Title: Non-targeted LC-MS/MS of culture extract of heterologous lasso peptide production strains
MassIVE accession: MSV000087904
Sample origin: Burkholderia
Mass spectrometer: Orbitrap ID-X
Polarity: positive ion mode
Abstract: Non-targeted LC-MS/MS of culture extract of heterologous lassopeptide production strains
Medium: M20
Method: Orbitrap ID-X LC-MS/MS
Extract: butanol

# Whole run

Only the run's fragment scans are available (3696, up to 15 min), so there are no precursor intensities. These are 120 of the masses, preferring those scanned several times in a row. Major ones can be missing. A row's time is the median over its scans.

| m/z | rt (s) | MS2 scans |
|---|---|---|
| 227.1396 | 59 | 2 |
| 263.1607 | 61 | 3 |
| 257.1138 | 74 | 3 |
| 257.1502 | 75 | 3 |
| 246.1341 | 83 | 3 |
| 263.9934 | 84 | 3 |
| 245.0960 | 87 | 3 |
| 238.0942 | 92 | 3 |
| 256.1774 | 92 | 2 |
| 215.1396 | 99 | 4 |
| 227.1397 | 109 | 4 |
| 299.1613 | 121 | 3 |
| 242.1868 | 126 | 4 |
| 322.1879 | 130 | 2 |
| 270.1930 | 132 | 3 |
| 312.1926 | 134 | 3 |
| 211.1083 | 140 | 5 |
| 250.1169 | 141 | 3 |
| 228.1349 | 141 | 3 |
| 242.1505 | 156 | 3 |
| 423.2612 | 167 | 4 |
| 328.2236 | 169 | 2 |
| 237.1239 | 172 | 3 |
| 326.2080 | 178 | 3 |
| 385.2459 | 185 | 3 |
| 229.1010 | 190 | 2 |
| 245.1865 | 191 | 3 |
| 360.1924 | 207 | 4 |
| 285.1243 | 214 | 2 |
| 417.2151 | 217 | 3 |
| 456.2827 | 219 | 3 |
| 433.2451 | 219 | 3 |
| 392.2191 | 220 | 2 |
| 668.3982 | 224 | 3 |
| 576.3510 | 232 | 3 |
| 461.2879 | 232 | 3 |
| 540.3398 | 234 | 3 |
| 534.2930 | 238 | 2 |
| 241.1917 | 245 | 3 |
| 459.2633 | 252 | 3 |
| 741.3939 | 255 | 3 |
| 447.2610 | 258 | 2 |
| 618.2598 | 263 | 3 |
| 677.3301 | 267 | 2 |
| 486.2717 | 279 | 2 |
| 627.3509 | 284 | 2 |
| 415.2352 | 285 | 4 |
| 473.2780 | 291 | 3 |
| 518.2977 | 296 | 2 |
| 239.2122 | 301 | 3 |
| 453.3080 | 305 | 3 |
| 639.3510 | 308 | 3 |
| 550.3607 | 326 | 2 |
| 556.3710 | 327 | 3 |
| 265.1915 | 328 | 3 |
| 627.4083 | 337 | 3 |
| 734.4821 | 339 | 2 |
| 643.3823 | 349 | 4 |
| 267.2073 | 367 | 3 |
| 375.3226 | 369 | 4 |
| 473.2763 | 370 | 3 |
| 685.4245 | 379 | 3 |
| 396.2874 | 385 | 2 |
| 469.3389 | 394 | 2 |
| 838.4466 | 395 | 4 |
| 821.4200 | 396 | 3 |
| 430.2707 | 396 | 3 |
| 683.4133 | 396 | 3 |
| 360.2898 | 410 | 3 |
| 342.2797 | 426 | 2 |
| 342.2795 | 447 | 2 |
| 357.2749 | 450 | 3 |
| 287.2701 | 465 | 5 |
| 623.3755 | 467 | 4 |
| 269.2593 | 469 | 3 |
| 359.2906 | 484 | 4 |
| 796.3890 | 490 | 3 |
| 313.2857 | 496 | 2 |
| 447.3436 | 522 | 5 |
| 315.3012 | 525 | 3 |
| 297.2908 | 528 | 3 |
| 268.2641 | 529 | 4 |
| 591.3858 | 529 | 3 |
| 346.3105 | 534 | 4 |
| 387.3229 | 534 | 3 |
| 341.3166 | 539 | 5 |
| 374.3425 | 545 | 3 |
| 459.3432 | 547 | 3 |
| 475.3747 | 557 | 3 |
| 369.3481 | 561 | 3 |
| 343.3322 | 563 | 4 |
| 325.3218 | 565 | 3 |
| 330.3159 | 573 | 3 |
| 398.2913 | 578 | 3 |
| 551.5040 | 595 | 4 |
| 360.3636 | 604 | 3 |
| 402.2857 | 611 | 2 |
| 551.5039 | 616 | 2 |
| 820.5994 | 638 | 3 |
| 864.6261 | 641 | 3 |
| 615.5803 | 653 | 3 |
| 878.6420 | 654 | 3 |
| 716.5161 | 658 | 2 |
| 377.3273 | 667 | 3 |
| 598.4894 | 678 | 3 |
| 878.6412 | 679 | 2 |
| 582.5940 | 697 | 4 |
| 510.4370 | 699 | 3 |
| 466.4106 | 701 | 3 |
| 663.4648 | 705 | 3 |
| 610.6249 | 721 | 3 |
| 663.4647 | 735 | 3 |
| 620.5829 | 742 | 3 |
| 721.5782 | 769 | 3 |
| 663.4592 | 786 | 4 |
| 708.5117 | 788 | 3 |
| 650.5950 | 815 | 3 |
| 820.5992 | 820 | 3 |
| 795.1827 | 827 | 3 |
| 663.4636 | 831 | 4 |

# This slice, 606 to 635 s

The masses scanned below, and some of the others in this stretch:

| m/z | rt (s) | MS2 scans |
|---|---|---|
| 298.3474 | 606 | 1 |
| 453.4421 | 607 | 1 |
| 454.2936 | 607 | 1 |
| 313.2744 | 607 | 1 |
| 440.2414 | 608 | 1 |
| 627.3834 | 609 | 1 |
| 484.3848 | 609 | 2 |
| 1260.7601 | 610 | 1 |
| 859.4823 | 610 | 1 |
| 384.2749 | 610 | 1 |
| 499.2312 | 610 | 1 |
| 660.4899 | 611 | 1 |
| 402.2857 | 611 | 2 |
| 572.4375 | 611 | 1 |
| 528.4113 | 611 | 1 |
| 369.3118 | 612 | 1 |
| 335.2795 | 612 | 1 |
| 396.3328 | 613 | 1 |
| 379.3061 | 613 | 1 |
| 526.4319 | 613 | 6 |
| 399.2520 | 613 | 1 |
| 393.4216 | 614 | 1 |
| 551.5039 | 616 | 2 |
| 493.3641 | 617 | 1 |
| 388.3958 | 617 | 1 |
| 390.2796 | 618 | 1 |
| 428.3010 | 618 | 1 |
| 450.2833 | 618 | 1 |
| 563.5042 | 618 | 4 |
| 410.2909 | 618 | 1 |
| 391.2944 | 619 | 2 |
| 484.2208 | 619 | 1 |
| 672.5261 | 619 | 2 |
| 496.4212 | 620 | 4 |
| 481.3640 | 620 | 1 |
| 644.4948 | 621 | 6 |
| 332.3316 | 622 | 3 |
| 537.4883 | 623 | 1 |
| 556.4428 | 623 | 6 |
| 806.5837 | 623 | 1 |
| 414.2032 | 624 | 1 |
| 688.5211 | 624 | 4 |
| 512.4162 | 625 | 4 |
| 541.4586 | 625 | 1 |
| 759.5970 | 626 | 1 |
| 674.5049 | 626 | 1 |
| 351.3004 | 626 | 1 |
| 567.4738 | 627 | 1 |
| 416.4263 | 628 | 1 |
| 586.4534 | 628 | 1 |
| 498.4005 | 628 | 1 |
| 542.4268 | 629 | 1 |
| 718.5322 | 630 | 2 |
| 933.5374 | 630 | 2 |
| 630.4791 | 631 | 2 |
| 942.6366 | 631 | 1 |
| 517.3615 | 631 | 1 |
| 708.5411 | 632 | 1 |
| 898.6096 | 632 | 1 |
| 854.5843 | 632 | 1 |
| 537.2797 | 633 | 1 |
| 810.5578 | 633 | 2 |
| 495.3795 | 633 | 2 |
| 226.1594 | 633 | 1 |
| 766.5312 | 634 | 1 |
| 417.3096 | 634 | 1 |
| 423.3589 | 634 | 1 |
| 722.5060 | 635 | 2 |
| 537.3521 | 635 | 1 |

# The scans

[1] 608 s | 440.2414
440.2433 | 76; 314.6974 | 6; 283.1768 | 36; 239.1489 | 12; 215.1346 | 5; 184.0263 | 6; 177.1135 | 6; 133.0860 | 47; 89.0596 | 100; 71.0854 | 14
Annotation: C21H39KNO6+; most likely C21H39NO6 as [M+K]+. No structure assigned. This ion alone may not settle the call. (p = 0.84).
Peak assignments: m/z 71.0854 C5H11+; m/z 239.1489 C10H23O6+; m/z 283.1768 C15H25NO4+•; m/z 440.2433 precursor

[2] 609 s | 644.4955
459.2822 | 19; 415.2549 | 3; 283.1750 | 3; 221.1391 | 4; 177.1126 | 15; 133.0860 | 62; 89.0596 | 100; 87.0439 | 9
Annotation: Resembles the [M+NH4]+ spectrum of Polidocanol (CCCCCCCCCCCCOCCOCCOCCOCCOCCOCCOCCOCCOCCO, m/z 600.4681); the precursor differs by +C2H4O. 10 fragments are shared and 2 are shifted. Ion C32H70NO11+, neutral C32H66O11. The formula is firmer than the structure.
Peak assignments: m/z 87.0439 C4H7O2+; m/z 89.0596 C4H9O2+; m/z 133.0860 C6H13O3+; m/z 177.1126 C8H17O4+; m/z 221.1391 C10H21O5+; m/z 283.1750 C12H27O7+; m/z 415.2549 C18H39O10+; m/z 459.2822 C20H43O11+ loss of C12H27N

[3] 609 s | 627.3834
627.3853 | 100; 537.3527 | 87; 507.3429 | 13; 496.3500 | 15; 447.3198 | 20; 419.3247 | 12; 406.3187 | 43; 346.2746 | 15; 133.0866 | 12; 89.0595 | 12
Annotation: Tentative composition C30H56N2NaO10+. (p = 0.54).
Peak assignments: m/z 89.0595 C4H9O2+; m/z 133.0866 C6H13O3+; m/z 346.2746 C22H36NO2+; m/z 406.3187 C24H42N2O3+•; m/z 419.3247 C23H44N2NaO3+; m/z 447.3198 C24H44N2NaO4+ loss of C6H12O6; m/z 496.3500 C24H50NO9+ loss of C6H6NNaO; m/z 627.3853 precursor

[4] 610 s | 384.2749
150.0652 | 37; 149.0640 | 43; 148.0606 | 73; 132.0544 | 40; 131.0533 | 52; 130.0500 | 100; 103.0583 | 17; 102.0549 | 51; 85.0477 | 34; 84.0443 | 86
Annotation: A weak lead: FA 16:1 amide of glutamic acid, C21H37NO5, [M+H]+. (p = 0.57).
Peak assignments: m/z 84.0443 C4H6NO+; m/z 102.0549 C4H8NO2+; m/z 130.0500 C5H8NO3+; m/z 148.0606 C5H10NO4+

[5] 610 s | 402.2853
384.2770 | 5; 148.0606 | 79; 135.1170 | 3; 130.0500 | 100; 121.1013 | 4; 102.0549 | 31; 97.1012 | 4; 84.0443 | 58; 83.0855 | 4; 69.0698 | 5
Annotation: Elutes with scan 1, and the two masses fit one molecule, C21H39NO6, as [M+K]+ there and [M+H]+ here. That would make the ion C21H40NO6+.
Chance of each structure for C21H39NO6 [M+H]+: 3-hydroxyhexadecanoyl glutamic acid, CCCCCCCCCCCCCC(O)CC(=O)NC(CCC(=O)O)C(=O)O (in silico): 0.11; 2-(16-hydroxyhexadecanoylamino)pentanedioic acid, O=C(O)CCC(NC(=O)CCCCCCCCCCCCCCCO)C(=O)O: 0.09; none of these: 0.80
Peak assignments: m/z 69.0698 C5H9+; m/z 83.0855 C6H11+; m/z 84.0443 C4H6NO+; m/z 102.0549 C4H8NO2+; m/z 121.1013 C9H13+; m/z 130.0500 C5H8NO3+; m/z 148.0606 C5H10NO4+

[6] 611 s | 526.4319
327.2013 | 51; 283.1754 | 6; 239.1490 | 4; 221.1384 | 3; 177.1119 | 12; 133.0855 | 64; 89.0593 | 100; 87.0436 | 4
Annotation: C27H60NO8+; most likely C27H56O8 as [M+NH4]+. No structure assigned. (p = 0.99).
Chance of each structure for C27H56O8 [M+NH4]+: CCCCCCCCCCCCCOCCOCCOCCOCCOCCOCCOCCO: 0.19; CCCCCCCCCCCC(C)OCCOCCOCCOCCOCCOCCOCCO (in silico): 0.10; none of these: 0.71
Peak assignments: m/z 239.1490 C10H23O6+; m/z 283.1754 C12H27O7+; m/z 327.2013 C14H31O8+ loss of C13H29N

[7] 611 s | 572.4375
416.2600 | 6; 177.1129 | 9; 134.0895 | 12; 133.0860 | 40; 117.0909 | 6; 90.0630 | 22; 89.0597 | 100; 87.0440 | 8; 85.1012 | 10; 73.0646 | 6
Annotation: C28H62NO10+; most likely C28H58O10 as [M+NH4]+. No structure assigned. (p = 0.95). Class: Organooxygen compounds.
Chance of each structure for C28H58O10 [M+NH4]+: CCCCCCCCCCOCCOCCOCCOCCOCCOCCOCCOCCOCCO: 0.13; CCCCCCC(CCC)OCCOCCOCCOCCOCCOCCOCCOCCOCCO: 0.05; CCCCCCCCC(C)OCCOCCOCCOCCOCCOCCOCCOCCOCCO (in silico): 0.04; none of these: 0.78
Peak assignments: m/z 73.0646 C4H9O+; m/z 85.1012 C6H13+; m/z 87.0440 C4H7O2+; m/z 89.0597 C4H9O2+; m/z 117.0909 C6H13O2+; m/z 133.0860 C6H13O3+; m/z 177.1129 C8H17O4+

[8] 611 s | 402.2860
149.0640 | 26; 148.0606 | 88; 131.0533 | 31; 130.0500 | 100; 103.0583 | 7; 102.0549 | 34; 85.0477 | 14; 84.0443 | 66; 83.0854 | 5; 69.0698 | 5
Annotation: Comes out with scan 1, and together they fit one molecule, C21H39NO6, as [M+K]+ there and [M+H]+ here. That would make the ion C21H40NO6+.
Chance of each structure for C21H39NO6 [M+H]+: 3-hydroxyhexadecanoyl glutamic acid, CCCCCCCCCCCCCC(O)CC(=O)NC(CCC(=O)O)C(=O)O (in silico): 0.11; 2-(16-hydroxyhexadecanoylamino)pentanedioic acid, O=C(O)CCC(NC(=O)CCCCCCCCCCCCCCCO)C(=O)O: 0.09; none of these: 0.80
Peak assignments: m/z 69.0698 C5H9+; m/z 83.0854 C6H11+; m/z 84.0443 C4H6NO+; m/z 102.0549 C4H8NO2+; m/z 130.0500 C5H8NO3+; m/z 148.0606 C5H10NO4+

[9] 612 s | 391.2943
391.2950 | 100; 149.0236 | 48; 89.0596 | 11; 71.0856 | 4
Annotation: Ion formula C21H40N2NaO3+; adduct and structure open. This ion alone may not settle the call.

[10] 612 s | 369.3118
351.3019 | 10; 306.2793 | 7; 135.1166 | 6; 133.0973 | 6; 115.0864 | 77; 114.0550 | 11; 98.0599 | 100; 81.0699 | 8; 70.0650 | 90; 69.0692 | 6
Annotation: A weak lead: FA 16:1 amide of ornithine, C21H40N2O3, [M+H]+. (p = 0.61).
Peak assignments: m/z 69.0692 C5H9+; m/z 70.0650 C4H8N+; m/z 81.0699 C6H9+; m/z 98.0599 C5H8NO+; m/z 114.0550 C5H8NO2+; m/z 115.0864 C5H11N2O+; m/z 133.0973 C5H13N2O2+; m/z 135.1166 C10H15+; m/z 306.2793 C20H36NO+ loss of CH5NO2; m/z 351.3019 C21H39N2O2+ loss of H2O

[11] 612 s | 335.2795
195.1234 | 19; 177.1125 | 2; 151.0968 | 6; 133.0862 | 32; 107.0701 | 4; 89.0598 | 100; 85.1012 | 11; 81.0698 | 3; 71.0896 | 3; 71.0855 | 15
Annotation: C18H39O5+; most likely C18H38O5 as [M+H]+. No structure assigned. (p = 0.98). Class: Organooxygen compounds.
Chance of each structure for C18H38O5 [M+H]+: 2-[2-[2-(2-decoxyethoxy)ethoxy]ethoxy]ethanol, CCCCCCCCCCOCCOCCOCCOCCO: 0.44; 2-[2-[2-[2-(8-methylnonoxy)ethoxy]ethoxy]ethoxy]ethanol, CC(C)CCCCCCCOCCOCCOCCOCCO: 0.04; 2-[2-[2-[2-(3-methylnonoxy)ethoxy]ethoxy]ethoxy]ethanol, CCCCCCC(C)CCOCCOCCOCCOCCO: 0.03; none of these: 0.49
Peak assignments: m/z 71.0855 C5H11+; m/z 85.1012 C6H13+; m/z 151.0968 C6H15O4+ loss of C12H24O; m/z 195.1234 C8H19O5+ loss of C10H20

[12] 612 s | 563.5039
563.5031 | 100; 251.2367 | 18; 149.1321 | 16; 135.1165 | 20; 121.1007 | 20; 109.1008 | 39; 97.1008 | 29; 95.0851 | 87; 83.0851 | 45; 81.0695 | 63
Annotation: Ion formula C36H67O4+; adduct and structure open. (p = 0.99).
Peak assignments: m/z 81.0695 C6H9+; m/z 83.0851 C6H11+; m/z 95.0851 C7H11+; m/z 97.1008 C7H13+; m/z 109.1008 C8H13+; m/z 121.1007 C9H13+; m/z 135.1165 C10H15+; m/z 149.1321 C11H17+; m/z 251.2367 C17H31O+; m/z 563.5031 precursor

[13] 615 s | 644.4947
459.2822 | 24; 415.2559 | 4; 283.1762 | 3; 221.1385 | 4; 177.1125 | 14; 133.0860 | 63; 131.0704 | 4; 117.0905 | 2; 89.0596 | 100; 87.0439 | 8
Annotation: C32H70NO11+; most likely C32H66O11 as [M+NH4]+. No structure assigned. (p = 0.90).
Chance of each structure for C32H66O11 [M+NH4]+: CCCCCCCCCCCCOCCOCCOCCOCCOCCOCCOCCOCCOCCOCCO: 0.37; CC(C)CC(C)CC(CC(C)C)OCCOCCOCCOCCOCCOCCOCCOCCOCCOCCO: 0.06; CCCCCCCCCCC(C)OCCOCCOCCOCCOCCOCCOCCOCCOCCOCCO (in silico): 0.04; none of these: 0.53
Peak assignments: m/z 87.0439 C4H7O2+; m/z 89.0596 C4H9O2+; m/z 133.0860 C6H13O3+; m/z 177.1125 C8H17O4+; m/z 459.2822 C20H43O11+ loss of C12H27N

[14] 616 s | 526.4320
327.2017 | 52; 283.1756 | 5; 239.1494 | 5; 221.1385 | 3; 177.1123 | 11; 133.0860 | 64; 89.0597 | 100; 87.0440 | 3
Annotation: C27H60NO8+; most likely C27H56O8 as [M+NH4]+. No structure assigned. (p = 0.99).
Chance of each structure for C27H56O8 [M+NH4]+: CCCCCCCCCCCCCOCCOCCOCCOCCOCCOCCOCCO: 0.19; CCCCCCCCCCCC(C)OCCOCCOCCOCCOCCOCCOCCO (in silico): 0.10; none of these: 0.71
Peak assignments: m/z 239.1494 C10H23O6+; m/z 283.1756 C12H27O7+; m/z 327.2017 C14H31O8+ loss of C13H29N

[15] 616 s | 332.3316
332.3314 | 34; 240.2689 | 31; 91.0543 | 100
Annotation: [M]+ of C23H42N: Benzyl-dimethyl-tetradecylammonium, CCCCCCCCCCCCCC[N+](C)(C)Cc1ccccc1, or an isomer much like it. (p = 0.97).
Peak assignments: m/z 91.0543 C7H7+; m/z 240.2689 C16H34N+ loss of C7H8; m/z 332.3314 precursor

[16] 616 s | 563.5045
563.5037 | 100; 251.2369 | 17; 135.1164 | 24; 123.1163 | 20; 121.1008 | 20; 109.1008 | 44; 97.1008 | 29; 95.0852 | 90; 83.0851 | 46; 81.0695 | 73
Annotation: Ion formula C36H67O4+; adduct and structure open. (p = 0.99). Class: Glycerolipids.
Peak assignments: m/z 81.0695 C6H9+; m/z 83.0851 C6H11+; m/z 95.0852 C7H11+; m/z 97.1008 C7H13+; m/z 109.1008 C8H13+; m/z 121.1008 C9H13+; m/z 123.1163 C9H15+; m/z 135.1164 C10H15+; m/z 251.2369 C17H31O+; m/z 563.5037 precursor

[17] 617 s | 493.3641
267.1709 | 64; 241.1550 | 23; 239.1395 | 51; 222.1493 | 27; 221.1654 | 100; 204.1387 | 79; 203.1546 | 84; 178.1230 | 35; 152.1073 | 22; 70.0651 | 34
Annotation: Tentative composition C28H49N2O5+. (p = 0.73).
Peak assignments: m/z 70.0651 C4H8N+; m/z 152.1073 C9H14NO+; m/z 178.1230 C11H16NO+; m/z 203.1546 C13H19N2+; m/z 204.1387 C13H18NO+; m/z 221.1654 C13H21N2O+; m/z 222.1493 C13H20NO2+; m/z 239.1395 C12H19N2O3+; m/z 241.1550 C12H21N2O3+; m/z 267.1709 C14H23N2O3+

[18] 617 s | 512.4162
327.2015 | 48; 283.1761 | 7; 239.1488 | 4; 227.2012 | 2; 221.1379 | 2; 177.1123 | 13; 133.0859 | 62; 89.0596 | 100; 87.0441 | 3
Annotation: C26H58NO8+; most likely C26H54O8 as [M+NH4]+. No structure assigned. (p = 0.96).
Peak assignments: m/z 89.0596 C4H9O2+; m/z 133.0859 C6H13O3+; m/z 177.1123 C8H17O4+; m/z 239.1488 C10H23O6+; m/z 283.1761 C12H27O7+; m/z 327.2015 C14H31O8+ loss of C12H27N

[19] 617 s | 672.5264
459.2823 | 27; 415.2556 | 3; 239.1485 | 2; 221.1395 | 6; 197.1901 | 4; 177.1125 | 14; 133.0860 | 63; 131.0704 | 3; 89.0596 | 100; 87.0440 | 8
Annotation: C34H74NO11+; most likely C34H70O11 as [M+NH4]+. No structure assigned. (p = 0.93). Class: Organooxygen compounds.
Chance of each structure for C34H70O11 [M+NH4]+: CCCCCCCCCCCCCCOCCOCCOCCOCCOCCOCCOCCOCCOCCOCCO: 0.28; CCCCCCCCCCCCC(C)OCCOCCOCCOCCOCCOCCOCCOCCOCCOCCO (in silico): 0.05; none of these: 0.67
Peak assignments: m/z 87.0440 C4H7O2+; m/z 89.0596 C4H9O2+; m/z 133.0860 C6H13O3+; m/z 177.1125 C8H17O4+; m/z 459.2823 C20H43O11+

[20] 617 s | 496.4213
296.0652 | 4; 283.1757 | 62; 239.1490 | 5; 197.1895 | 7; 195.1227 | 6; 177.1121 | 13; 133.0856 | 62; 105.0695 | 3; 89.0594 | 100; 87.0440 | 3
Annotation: C26H58NO7+; most likely C26H54O7 as [M+NH4]+. No structure assigned. (p = 0.92).
Peak assignments: m/z 195.1227 C8H19O5+; m/z 197.1895 C13H25O+; m/z 239.1490 C10H23O6+; m/z 283.1757 C12H27O7+

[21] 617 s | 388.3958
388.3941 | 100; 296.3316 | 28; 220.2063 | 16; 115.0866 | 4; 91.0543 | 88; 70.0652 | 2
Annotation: [M]+ of C27H50N: N-Benzyldimethylstearyl ammonium, CCCCCCCCCCCCCCCCCC[N+](C)(C)Cc1ccccc1, or an isomer much like it. (p = 0.93). Class: Benzene and substituted derivatives.
Peak assignments: m/z 91.0543 C7H7+; m/z 220.2063 C15H26N+ loss of C12H24; m/z 296.3316 C20H42N+ loss of C7H8; m/z 388.3941 precursor

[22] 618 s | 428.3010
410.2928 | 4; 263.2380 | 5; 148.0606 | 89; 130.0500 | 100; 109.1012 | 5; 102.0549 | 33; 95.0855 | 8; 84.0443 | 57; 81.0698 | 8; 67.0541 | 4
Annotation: C23H42NO6+; most likely C23H41NO6 as [M+H]+. No structure assigned. (p = 0.95).
Peak assignments: m/z 67.0541 C5H7+; m/z 81.0698 C6H9+; m/z 84.0443 C4H6NO+; m/z 95.0855 C7H11+; m/z 102.0549 C4H8NO2+; m/z 109.1012 C8H13+; m/z 130.0500 C5H8NO3+; m/z 148.0606 C5H10NO4+; m/z 263.2380 C18H31O+ loss of C5H11NO5

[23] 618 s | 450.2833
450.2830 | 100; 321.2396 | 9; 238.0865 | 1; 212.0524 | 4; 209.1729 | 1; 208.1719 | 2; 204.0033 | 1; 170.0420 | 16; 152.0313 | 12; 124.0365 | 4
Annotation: Appears at about the same time as scan 22, and together they fit one molecule, C23H41NO6, as [M+H]+ there and [M+Na]+ here. The ion is then C23H41NNaO6+.
Peak assignments: m/z 124.0365 C4H7NNaO2+; m/z 152.0313 C5H7NNaO3+; m/z 170.0420 C5H9NNaO4+; m/z 212.0524 C7H11NNaO5+; m/z 321.2396 C18H34NaO3+ loss of C5H7NO3; m/z 450.2830 precursor

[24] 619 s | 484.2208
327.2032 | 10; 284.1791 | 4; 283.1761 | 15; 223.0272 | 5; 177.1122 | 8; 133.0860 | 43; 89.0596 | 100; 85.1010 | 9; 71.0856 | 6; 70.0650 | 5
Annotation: Low-mass fragments fit 133.0860 C6H13O3+, 89.0596 C4H9O2+, 85.1010 C6H13+, 71.0856 C5H11+. Often a marker: 133.0860 (polyethylene glycol unit), 89.0596 (polyethylene glycol unit); isomers are possible. Formula candidates: C23H34NO10+, score 0.14. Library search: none.

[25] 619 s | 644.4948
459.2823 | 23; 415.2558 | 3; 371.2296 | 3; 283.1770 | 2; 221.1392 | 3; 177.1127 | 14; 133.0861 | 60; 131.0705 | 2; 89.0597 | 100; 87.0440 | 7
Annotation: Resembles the [M+NH4]+ spectrum of Polidocanol (CCCCCCCCCCCCOCCOCCOCCOCCOCCOCCOCCOCCOCCO, m/z 600.4681); the precursor differs by +C2H4O. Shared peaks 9, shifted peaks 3. Formula C32H66O11, [M+NH4]+. The link is tentative.
Peak assignments: m/z 87.0440 C4H7O2+; m/z 89.0597 C4H9O2+; m/z 131.0705 C6H11O3+; m/z 133.0861 C6H13O3+; m/z 177.1127 C8H17O4+; m/z 221.1392 C10H21O5+; m/z 415.2558 C18H39O10+; m/z 459.2823 C20H43O11+ loss of C12H27N

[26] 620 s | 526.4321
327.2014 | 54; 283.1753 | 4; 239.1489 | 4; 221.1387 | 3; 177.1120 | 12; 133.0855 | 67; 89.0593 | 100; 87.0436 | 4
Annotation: C27H60NO8+; most likely C27H56O8 as [M+NH4]+. No structure assigned. (p = 0.99). Class: Organooxygen compounds.
Chance of each structure for C27H56O8 [M+NH4]+: CCCCCCCCCCCCCOCCOCCOCCOCCOCCOCCOCCO: 0.19; CCCCCCCCCCCC(C)OCCOCCOCCOCCOCCOCCOCCO (in silico): 0.10; none of these: 0.71
Peak assignments: m/z 239.1489 C10H23O6+; m/z 283.1753 C12H27O7+; m/z 327.2014 C14H31O8+ loss of C13H29N

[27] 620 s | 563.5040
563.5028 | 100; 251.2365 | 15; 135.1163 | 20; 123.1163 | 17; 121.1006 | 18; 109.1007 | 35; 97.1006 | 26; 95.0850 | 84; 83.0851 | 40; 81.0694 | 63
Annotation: C36H67O4+; most likely C36H68O5 as [M+H-H2O]+. No structure assigned. (p = 0.93). Class: Glycerolipids.
Peak assignments: m/z 81.0694 C6H9+; m/z 83.0851 C6H11+; m/z 95.0850 C7H11+; m/z 97.1006 C7H13+; m/z 109.1007 C8H13+; m/z 121.1006 C9H13+; m/z 123.1163 C9H15+; m/z 135.1163 C10H15+; m/z 251.2365 C17H31O+; m/z 563.5028 precursor

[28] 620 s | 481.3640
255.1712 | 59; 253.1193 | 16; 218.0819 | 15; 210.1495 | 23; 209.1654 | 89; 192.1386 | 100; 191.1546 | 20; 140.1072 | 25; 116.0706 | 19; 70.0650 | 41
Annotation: Formula candidates: C27H49N2O5+, score 0.70. If C27H49N2O5+: fragment formulas: 255.1712 C13H23N2O3+, 253.1193 C12H17N2O4+, 218.0819 C12H12NO3+, 210.1495 C12H20NO2+, 209.1654 C12H21N2O+, 192.1386 C12H18NO+, 191.1546 C12H19N2+, 140.1072 C8H14NO+, 116.0706 C5H10NO2+, 70.0650 C4H8N+. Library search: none.

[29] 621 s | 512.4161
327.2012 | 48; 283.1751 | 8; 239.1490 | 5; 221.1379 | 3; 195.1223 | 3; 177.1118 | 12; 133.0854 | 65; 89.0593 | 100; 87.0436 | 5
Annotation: C26H58NO8+; most likely C26H54O8 as [M+NH4]+. No structure assigned. (p = 0.96).
Peak assignments: m/z 87.0436 C4H7O2+; m/z 89.0593 C4H9O2+; m/z 133.0854 C6H13O3+; m/z 177.1118 C8H17O4+; m/z 239.1490 C10H23O6+; m/z 283.1751 C12H27O7+; m/z 327.2012 C14H31O8+ loss of C12H27N

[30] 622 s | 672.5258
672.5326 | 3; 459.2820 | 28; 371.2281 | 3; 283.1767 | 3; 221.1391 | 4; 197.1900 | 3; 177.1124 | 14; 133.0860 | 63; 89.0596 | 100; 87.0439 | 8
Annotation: C34H74NO11+; most likely C34H70O11 as [M+NH4]+. No structure assigned. (p = 0.93).
Chance of each structure for C34H70O11 [M+NH4]+: CCCCCCCCCCCCCCOCCOCCOCCOCCOCCOCCOCCOCCOCCOCCO: 0.28; CCCCCCCCCCCCC(C)OCCOCCOCCOCCOCCOCCOCCOCCOCCOCCO (in silico): 0.05; none of these: 0.67
Peak assignments: m/z 87.0439 C4H7O2+; m/z 89.0596 C4H9O2+; m/z 133.0860 C6H13O3+; m/z 177.1124 C8H17O4+; m/z 459.2820 C20H43O11+; m/z 672.5326 precursor

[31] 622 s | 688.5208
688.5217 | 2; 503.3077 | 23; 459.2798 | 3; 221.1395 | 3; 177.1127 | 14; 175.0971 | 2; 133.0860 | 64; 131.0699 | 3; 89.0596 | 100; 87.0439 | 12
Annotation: C34H74NO12+; most likely C34H70O12 as [M+NH4]+. No structure assigned. (p = 0.89).
Chance of each structure for C34H70O12 [M+NH4]+: CCCCCCCCCCCCOCCOCCOCCOCCOCCOCCOCCOCCOCCOCCOCCO: 0.36; CCCCCCCCCCC(C)OCCOCCOCCOCCOCCOCCOCCOCCOCCOCCOCCO (in silico): 0.04; none of these: 0.60
Peak assignments: m/z 87.0439 C4H7O2+; m/z 89.0596 C4H9O2+; m/z 133.0860 C6H13O3+; m/z 177.1127 C8H17O4+; m/z 503.3077 C22H47O12+ loss of C12H27N; m/z 688.5217 precursor

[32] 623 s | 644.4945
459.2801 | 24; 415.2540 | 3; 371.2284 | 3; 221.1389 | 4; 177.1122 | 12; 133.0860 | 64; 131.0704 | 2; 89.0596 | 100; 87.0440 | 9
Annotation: Level 3: related to the [M+NH4]+ ion of Polidocanol, CCCCCCCCCCCCOCCOCCOCCOCCOCCOCCOCCOCCOCCO, with +C2H4O (+44.0262 Da). 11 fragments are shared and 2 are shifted. Likely C32H66O11, observed as [M+NH4]+. Treat the relationship as a lead only.
Peak assignments: m/z 87.0440 C4H7O2+; m/z 89.0596 C4H9O2+; m/z 131.0704 C6H11O3+; m/z 133.0860 C6H13O3+; m/z 177.1122 C8H17O4+; m/z 221.1389 C10H21O5+; m/z 371.2284 C16H35O9+; m/z 415.2540 C18H39O10+; m/z 459.2801 C20H43O11+ loss of C12H27N

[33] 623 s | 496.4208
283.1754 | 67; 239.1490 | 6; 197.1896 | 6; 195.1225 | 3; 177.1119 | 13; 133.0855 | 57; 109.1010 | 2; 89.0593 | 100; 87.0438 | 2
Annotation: C26H58NO7+; most likely C26H54O7 as [M+NH4]+. No structure assigned. (p = 0.92). Class: Organooxygen compounds.
Peak assignments: m/z 197.1896 C13H25O+; m/z 239.1490 C10H23O6+; m/z 283.1754 C12H27O7+

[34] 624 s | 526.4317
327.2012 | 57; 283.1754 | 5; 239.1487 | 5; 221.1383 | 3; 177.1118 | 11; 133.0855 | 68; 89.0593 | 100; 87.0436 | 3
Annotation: C27H60NO8+; most likely C27H56O8 as [M+NH4]+. No structure assigned. (p = 0.99).
Chance of each structure for C27H56O8 [M+NH4]+: CCCCCCCCCCCCCOCCOCCOCCOCCOCCOCCOCCO: 0.19; CCCCCCCCCCCC(C)OCCOCCOCCOCCOCCOCCOCCO (in silico): 0.10; none of these: 0.71
Peak assignments: m/z 239.1487 C10H23O6+; m/z 283.1754 C12H27O7+; m/z 327.2012 C14H31O8+ loss of C13H29N

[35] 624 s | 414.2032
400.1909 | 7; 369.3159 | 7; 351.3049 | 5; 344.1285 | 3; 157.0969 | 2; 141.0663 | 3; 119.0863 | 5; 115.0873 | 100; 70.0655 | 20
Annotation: Formula candidates: C22H28N3O5+, score 0.57. Top candidate: [M+H]+ of C22H27N3O5. If C22H28N3O5+: fragments: 119.0863 C9H11+, 115.0873 C5H11N2O+, 70.0655 C4H8N+. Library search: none.

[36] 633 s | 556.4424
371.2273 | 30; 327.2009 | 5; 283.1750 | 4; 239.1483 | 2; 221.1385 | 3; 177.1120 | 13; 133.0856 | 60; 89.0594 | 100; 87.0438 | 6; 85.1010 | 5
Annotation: [M+NH4]+ of C28H58O9; probably Octaethylene glycol monododecyl ether, CCCCCCCCCCCCOCCOCCOCCOCCOCCOCCOCCOCCO or a near isomer. (p = 0.71).
Peak assignments: m/z 85.1010 C6H13+; m/z 87.0438 C4H7O2+; m/z 89.0594 C4H9O2+; m/z 133.0856 C6H13O3+; m/z 177.1120 C8H17O4+; m/z 283.1750 C12H27O7+; m/z 327.2009 C14H31O8+; m/z 371.2273 C16H35O9+ loss of C12H27N

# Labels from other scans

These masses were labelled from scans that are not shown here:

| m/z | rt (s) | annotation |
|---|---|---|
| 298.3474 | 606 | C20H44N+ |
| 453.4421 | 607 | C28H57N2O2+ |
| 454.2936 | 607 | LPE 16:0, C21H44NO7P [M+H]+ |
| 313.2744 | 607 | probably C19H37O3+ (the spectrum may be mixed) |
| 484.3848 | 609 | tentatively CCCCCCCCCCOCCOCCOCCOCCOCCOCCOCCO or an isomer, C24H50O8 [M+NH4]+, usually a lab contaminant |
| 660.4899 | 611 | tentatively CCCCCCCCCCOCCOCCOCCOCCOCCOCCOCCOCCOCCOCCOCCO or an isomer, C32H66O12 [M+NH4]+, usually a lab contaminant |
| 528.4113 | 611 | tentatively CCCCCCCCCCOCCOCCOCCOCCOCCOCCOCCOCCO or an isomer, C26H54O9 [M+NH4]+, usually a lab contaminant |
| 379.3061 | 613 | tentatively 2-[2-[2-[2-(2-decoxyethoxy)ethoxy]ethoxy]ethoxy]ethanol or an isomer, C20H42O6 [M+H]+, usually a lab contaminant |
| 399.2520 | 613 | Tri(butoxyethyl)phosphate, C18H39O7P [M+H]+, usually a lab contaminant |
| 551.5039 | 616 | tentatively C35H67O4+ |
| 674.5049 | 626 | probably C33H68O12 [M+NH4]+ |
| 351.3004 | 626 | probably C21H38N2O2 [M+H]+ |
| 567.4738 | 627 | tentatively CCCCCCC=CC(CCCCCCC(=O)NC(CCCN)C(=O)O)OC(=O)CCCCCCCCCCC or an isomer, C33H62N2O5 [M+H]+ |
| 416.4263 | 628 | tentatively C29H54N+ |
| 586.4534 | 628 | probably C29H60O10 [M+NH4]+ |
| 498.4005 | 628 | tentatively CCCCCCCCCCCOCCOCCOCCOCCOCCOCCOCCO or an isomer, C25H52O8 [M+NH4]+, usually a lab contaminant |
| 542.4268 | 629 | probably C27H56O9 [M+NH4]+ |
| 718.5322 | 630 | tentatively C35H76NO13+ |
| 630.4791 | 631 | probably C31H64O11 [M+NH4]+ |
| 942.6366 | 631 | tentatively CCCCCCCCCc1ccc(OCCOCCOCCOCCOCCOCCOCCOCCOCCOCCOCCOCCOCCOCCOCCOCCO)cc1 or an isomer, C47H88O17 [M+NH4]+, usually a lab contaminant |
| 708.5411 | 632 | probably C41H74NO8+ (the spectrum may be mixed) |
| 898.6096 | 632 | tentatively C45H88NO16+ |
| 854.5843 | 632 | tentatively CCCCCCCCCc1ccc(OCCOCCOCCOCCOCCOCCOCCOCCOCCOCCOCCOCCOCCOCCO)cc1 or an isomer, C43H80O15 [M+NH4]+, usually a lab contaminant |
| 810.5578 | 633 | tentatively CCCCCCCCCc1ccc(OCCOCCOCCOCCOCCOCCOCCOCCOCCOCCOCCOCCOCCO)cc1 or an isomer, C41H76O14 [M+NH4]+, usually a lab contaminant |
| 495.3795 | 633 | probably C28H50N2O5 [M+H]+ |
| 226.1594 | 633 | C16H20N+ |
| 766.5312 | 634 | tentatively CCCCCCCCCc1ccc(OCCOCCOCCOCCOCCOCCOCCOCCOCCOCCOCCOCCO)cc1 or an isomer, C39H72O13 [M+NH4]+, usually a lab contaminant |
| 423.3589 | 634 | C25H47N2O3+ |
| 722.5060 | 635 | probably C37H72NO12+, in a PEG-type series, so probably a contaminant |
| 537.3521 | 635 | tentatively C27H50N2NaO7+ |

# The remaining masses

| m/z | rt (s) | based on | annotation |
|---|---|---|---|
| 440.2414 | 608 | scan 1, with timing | probably [M+K]+ of the molecule that gives 402.2857 (C21H39NO6) |
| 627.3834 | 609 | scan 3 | tentatively C30H56N2NaO10+ |
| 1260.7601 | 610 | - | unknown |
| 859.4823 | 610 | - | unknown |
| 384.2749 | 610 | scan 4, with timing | tentatively FA 16:1 amide of glutamic acid, C21H37NO5 [M+H]+, though it may just be [M+H-H2O]+ of the molecule that gives 402.2857 (C21H39NO6) |
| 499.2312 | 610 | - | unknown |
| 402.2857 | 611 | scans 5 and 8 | probably C21H39NO6 [M+H]+ |
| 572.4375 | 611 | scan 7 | probably C28H58O10 [M+NH4]+ |
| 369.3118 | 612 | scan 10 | tentatively FA 16:1 amide of ornithine, C21H40N2O3 [M+H]+ |
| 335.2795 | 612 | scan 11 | probably C18H38O5 [M+H]+ |
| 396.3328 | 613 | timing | probably [M+NH4]+ of the molecule that gives 379.3061 (C20H42O6), usually a lab contaminant |
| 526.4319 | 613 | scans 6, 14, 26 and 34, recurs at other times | probably C27H56O8 [M+NH4]+ (perhaps background, or a peak's tail) |
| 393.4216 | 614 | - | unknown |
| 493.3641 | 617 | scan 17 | tentatively C28H49N2O5+ |
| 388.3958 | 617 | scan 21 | N-Benzyldimethylstearyl ammonium or an isomer, C27H50N [M]+, usually a lab contaminant |
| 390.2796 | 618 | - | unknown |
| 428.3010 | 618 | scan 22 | probably C23H41NO6 [M+H]+ |
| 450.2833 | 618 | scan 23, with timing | probably [M+Na]+ of the molecule that gives 428.3010 (C23H41NO6) |
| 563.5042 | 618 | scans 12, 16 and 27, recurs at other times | probably C36H68O5 [M+H-H2O]+ (perhaps background, or a peak's tail) |
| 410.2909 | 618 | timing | probably [M+H-H2O]+ of the molecule that gives 428.3010 (C23H41NO6) |
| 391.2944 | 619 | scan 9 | probably C21H40N2NaO3+ |
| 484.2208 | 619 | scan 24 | unknown |
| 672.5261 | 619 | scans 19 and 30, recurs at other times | probably C34H70O11 [M+NH4]+ (perhaps background, or a peak's tail) |
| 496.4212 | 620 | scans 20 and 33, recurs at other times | probably C26H54O7 [M+NH4]+ (perhaps background, or a peak's tail) |
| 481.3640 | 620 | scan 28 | unknown |
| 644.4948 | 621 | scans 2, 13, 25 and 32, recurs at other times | probably C32H66O11 [M+NH4]+ (perhaps background, or a peak's tail) |
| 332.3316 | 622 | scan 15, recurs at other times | Benzyl-dimethyl-tetradecylammonium or an isomer, C23H42N [M]+, usually a lab contaminant (perhaps background, or a peak's tail) |
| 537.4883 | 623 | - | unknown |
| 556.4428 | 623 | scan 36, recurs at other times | likely Octaethylene glycol monododecyl ether or an isomer, C28H58O9 [M+NH4]+, usually a lab contaminant (perhaps background, or a peak's tail) |
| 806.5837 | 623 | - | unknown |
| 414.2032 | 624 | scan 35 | unknown |
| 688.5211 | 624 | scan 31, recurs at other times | probably C34H70O12 [M+NH4]+ (perhaps background, or a peak's tail) |
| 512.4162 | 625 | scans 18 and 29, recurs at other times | probably C26H54O8 [M+NH4]+ (perhaps background, or a peak's tail) |
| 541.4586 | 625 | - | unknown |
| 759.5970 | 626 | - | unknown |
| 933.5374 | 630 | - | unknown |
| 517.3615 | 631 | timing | probably [M+Na]+ of the molecule that gives 495.3795 (C28H50N2O5) |
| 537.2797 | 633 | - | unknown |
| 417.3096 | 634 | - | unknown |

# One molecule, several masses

- At 611 s, 2 masses probably come from one molecule, C21H39NO6: 402.2857 [M+H]+ and 440.2414 [M+K]+.
- At 613 s, 2 masses probably come from one molecule, tentatively 2-[2-[2-[2-(2-decoxyethoxy)ethoxy]ethoxy]ethoxy]ethanol or an isomer (C20H42O6), usually a lab contaminant: 379.3061 [M+H]+ and 396.3328 [M+NH4]+.
- At 618 s, 3 masses probably come from one molecule, C23H41NO6: 428.3010 [M+H]+, 450.2833 [M+Na]+ and 410.2909 [M+H-H2O]+.
- At 633 s, 2 masses probably come from one molecule, C28H50N2O5: 495.3795 [M+H]+ and 517.3615 [M+Na]+.